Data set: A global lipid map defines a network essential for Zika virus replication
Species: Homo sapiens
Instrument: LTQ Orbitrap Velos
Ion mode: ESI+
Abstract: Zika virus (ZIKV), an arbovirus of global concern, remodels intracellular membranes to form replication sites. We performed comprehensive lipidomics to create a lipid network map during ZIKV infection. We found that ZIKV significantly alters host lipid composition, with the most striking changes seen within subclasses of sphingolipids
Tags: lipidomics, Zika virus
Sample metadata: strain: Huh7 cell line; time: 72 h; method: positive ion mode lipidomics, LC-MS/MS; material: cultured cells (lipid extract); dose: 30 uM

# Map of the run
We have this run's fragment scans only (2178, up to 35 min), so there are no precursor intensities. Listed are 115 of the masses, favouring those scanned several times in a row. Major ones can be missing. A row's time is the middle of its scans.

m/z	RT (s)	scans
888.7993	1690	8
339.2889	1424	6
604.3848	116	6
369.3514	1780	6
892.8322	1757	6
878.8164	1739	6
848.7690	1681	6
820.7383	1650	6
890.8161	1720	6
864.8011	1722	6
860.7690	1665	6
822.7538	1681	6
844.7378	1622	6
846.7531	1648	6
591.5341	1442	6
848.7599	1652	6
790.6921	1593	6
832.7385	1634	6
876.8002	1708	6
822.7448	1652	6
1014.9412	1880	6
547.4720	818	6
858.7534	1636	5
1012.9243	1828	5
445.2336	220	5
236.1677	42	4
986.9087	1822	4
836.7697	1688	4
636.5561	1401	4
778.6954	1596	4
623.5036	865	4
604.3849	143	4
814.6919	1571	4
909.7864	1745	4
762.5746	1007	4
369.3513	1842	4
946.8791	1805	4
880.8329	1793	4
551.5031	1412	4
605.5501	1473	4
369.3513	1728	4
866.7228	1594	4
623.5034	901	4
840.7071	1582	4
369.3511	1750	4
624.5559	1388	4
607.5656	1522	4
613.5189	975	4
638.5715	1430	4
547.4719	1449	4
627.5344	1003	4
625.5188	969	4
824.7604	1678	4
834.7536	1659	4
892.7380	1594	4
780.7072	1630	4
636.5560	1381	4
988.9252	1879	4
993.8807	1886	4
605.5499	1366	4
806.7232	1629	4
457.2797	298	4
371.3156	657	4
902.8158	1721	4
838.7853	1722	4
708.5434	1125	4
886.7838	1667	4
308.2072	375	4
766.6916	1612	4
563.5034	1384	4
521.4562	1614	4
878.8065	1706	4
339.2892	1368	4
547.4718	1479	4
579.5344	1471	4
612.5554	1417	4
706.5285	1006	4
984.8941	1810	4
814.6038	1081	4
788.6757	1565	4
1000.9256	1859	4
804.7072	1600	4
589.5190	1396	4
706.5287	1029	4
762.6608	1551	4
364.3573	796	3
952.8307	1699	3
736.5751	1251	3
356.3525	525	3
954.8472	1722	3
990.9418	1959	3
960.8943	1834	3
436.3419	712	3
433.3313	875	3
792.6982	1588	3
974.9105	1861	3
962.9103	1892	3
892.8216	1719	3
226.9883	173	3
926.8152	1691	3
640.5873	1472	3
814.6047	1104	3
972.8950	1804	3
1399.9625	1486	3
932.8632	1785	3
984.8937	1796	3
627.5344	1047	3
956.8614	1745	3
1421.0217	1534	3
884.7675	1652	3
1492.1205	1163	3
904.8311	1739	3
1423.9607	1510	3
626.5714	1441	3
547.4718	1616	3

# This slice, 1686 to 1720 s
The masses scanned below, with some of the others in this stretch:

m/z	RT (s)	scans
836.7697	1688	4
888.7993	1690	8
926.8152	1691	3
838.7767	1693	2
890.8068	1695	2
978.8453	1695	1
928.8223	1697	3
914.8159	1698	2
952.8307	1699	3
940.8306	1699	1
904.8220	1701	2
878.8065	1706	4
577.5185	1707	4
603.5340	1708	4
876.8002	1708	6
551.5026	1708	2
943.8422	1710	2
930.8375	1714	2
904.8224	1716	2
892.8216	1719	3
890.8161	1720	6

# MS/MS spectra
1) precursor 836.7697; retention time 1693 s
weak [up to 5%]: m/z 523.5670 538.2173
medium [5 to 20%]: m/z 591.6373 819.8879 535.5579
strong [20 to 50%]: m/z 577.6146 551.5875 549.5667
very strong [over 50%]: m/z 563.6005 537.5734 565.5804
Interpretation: Best ion formula, uncertain: C52H102NO6+. This scan alone may not settle the call. Estimated probability 0.84.

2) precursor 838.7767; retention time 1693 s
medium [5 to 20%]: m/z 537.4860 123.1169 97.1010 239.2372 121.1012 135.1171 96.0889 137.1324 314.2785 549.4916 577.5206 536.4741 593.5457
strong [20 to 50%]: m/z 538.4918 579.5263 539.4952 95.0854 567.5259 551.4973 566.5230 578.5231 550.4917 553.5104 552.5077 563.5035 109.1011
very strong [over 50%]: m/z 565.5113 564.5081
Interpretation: Best ion formula, uncertain: C52H102NO6+. What was isolated is the M+2 isotope of that ion.

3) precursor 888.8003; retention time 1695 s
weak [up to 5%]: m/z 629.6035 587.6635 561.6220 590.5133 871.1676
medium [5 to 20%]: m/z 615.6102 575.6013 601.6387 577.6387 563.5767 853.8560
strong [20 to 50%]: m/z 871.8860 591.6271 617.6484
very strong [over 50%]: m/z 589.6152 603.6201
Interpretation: Best ion formula, uncertain: C56H106NO6+. Estimated probability 0.70.
Peaks:
615.6102 C42H79O2+
563.5767 C38H75O2+

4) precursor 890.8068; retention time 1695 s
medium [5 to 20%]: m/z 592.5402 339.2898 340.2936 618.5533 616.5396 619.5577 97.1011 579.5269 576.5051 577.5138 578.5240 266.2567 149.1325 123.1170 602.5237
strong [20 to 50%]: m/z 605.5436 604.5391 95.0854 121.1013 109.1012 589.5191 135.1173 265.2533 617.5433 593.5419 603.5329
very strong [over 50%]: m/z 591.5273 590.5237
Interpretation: Ion formula C56H106NO6+; adduct and structure open. What was isolated is the M+2 isotope of that ion.

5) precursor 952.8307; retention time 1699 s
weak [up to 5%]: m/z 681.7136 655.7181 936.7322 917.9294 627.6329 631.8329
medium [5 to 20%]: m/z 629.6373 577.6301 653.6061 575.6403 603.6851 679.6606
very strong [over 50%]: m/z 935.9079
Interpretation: Best ion formula, uncertain: C61H110NO6+. Some main peaks are unassigned, so the spectrum may be mixed.

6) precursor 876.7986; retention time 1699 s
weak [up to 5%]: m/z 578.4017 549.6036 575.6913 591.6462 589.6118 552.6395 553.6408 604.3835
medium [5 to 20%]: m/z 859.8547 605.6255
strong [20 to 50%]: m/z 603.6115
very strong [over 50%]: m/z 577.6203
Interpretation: Best ion formula, uncertain: C55H106NO6+. This scan alone may not settle the call.

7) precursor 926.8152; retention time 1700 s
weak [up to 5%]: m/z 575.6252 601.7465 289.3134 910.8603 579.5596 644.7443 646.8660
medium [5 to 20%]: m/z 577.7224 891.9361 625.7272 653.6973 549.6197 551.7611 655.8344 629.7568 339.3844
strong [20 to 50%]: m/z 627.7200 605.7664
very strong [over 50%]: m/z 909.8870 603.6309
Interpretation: Best ion formula, uncertain: C59H108NO6+.

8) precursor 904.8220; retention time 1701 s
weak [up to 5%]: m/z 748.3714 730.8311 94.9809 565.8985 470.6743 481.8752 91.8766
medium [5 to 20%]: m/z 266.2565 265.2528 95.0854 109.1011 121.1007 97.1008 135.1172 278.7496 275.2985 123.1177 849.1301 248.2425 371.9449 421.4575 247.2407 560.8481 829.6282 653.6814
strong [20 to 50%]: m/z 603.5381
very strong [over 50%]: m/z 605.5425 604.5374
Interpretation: Best ion formula, uncertain: C57H108NO6+. What was isolated is the M+2 isotope of that ion.

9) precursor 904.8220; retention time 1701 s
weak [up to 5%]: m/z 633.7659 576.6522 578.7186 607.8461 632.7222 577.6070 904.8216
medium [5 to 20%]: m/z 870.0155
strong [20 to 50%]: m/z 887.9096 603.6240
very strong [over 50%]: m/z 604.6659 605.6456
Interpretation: Best ion formula, uncertain: C57H108NO6+. What was isolated is the M+2 isotope of that ion.

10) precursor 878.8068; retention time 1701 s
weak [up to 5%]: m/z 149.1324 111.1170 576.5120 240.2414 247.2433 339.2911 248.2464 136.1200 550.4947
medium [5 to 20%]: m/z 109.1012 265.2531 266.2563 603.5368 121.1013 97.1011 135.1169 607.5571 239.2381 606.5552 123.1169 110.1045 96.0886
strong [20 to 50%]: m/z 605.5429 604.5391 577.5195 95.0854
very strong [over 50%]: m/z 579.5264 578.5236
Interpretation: Ion formula C55H106NO6+; adduct and structure open. What was isolated is the M+2 isotope of that ion.

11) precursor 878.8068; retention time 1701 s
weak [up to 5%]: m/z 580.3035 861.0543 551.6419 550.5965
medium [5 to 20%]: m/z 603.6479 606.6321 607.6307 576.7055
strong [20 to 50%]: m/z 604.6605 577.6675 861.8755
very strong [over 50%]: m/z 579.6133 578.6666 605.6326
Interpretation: Ion formula C55H106NO6+; adduct and structure open. What was isolated is the M+2 isotope of that ion.

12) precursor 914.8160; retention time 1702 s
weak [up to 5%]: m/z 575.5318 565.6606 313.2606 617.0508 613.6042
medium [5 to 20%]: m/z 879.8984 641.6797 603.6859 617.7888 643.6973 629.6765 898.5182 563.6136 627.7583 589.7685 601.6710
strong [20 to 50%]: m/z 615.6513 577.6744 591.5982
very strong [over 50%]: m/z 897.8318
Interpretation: Best ion formula, uncertain: C58H108NO6+.

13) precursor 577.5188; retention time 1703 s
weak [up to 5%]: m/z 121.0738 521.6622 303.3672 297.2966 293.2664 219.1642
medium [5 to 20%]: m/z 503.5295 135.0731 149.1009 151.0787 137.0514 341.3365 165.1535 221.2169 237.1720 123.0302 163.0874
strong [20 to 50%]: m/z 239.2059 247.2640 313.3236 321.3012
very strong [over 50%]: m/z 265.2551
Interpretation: Best ion formula, uncertain: C37H69O4+. This scan alone may not settle the call.

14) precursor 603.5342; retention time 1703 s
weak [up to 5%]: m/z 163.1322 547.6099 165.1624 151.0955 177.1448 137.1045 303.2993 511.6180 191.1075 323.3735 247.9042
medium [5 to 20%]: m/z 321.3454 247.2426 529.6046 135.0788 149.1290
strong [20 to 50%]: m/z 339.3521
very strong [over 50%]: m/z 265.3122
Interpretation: Ion formula C39H71O4+; adduct and structure open. This scan alone may not settle the call. Some main peaks are unassigned, so the spectrum may be mixed.

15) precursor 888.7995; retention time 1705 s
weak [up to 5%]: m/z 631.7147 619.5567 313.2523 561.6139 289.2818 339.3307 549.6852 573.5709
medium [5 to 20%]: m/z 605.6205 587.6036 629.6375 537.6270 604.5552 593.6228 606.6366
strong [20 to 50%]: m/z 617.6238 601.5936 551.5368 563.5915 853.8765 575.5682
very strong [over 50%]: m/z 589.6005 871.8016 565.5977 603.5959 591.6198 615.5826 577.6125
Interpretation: Best ion formula, uncertain: C56H106NO6+.

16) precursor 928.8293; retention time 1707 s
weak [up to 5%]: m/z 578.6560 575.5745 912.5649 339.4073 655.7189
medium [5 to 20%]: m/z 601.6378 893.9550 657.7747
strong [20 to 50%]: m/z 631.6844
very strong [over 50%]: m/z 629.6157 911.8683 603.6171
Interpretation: Ion formula C59H110NO6+; adduct and structure open. This scan alone may not settle the call.

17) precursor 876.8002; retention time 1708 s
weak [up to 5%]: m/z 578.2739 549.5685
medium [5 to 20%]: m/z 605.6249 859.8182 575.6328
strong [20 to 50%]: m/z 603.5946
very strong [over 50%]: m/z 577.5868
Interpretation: Best ion formula, uncertain: C55H106NO6+. This scan alone may not settle the call.

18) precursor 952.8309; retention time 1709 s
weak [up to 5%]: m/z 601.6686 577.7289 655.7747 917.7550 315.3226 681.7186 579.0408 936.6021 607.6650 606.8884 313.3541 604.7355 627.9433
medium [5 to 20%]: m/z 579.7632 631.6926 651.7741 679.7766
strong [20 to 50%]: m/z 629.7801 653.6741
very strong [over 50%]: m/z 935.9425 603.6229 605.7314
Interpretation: Best ion formula, uncertain: C61H110NO6+.

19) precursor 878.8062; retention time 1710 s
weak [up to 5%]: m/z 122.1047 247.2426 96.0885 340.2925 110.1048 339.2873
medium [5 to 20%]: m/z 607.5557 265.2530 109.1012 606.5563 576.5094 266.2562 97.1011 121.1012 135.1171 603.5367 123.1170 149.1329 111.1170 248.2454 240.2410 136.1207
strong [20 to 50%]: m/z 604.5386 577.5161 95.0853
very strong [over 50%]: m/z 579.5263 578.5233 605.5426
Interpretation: Best ion formula, uncertain: C55H106NO6+. What was isolated is the M+2 isotope of that ion.

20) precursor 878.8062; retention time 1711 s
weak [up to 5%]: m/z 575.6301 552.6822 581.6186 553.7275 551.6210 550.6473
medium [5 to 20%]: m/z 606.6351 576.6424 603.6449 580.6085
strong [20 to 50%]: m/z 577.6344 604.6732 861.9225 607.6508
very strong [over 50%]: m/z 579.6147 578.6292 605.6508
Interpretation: Ion formula C55H106NO6+; adduct and structure open. What was isolated is the M+2 isotope of that ion.

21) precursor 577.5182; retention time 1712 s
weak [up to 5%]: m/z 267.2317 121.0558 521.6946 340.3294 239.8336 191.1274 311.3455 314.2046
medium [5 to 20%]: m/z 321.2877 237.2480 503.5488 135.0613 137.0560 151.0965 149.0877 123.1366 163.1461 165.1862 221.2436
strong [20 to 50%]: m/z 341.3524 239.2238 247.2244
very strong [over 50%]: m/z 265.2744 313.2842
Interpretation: Ion formula C37H69O4+; adduct and structure open. This scan alone may not settle the call. Some main peaks are unassigned, so the spectrum may be mixed.

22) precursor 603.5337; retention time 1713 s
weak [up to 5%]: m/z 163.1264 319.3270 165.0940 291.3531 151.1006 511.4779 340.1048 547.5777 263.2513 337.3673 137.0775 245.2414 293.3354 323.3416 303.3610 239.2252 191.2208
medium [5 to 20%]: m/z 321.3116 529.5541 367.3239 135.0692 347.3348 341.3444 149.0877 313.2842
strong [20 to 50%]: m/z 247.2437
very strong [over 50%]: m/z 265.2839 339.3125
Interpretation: Ion formula C39H71O4+; adduct and structure open. This scan alone may not settle the call. Some main peaks are unassigned, so the spectrum may be mixed.

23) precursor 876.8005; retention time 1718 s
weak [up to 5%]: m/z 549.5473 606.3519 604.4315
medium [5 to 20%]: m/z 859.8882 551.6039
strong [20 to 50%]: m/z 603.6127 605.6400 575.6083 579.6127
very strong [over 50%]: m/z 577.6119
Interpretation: Ion formula C55H106NO6+; adduct and structure open. This scan alone may not settle the call.

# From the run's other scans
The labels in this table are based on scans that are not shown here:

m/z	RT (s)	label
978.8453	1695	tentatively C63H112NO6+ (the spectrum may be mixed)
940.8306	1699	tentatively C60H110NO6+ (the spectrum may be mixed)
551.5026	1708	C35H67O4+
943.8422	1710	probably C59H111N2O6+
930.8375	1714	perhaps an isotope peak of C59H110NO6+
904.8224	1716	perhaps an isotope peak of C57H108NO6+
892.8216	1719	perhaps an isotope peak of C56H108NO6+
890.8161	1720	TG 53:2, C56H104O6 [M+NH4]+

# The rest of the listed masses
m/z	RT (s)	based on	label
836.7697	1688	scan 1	tentatively C52H102NO6+
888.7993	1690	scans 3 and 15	tentatively C56H106NO6+
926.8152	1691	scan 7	tentatively C59H108NO6+
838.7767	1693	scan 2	perhaps an isotope peak of C52H102NO6+
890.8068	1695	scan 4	perhaps an isotope peak of C56H106NO6+
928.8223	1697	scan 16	probably C59H110NO6+
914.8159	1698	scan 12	tentatively C58H108NO6+
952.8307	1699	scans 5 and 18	tentatively C61H110NO6+ (the spectrum may be mixed)
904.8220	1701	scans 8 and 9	perhaps an isotope peak of C57H108NO6+
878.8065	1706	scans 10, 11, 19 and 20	perhaps an isotope peak of C55H106NO6+
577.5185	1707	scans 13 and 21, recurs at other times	tentatively C37H69O4+ (perhaps background, or a peak's tail)
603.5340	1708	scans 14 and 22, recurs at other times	probably C39H71O4+ (the spectrum may be mixed) (perhaps background, or a peak's tail)
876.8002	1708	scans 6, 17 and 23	tentatively C55H106NO6+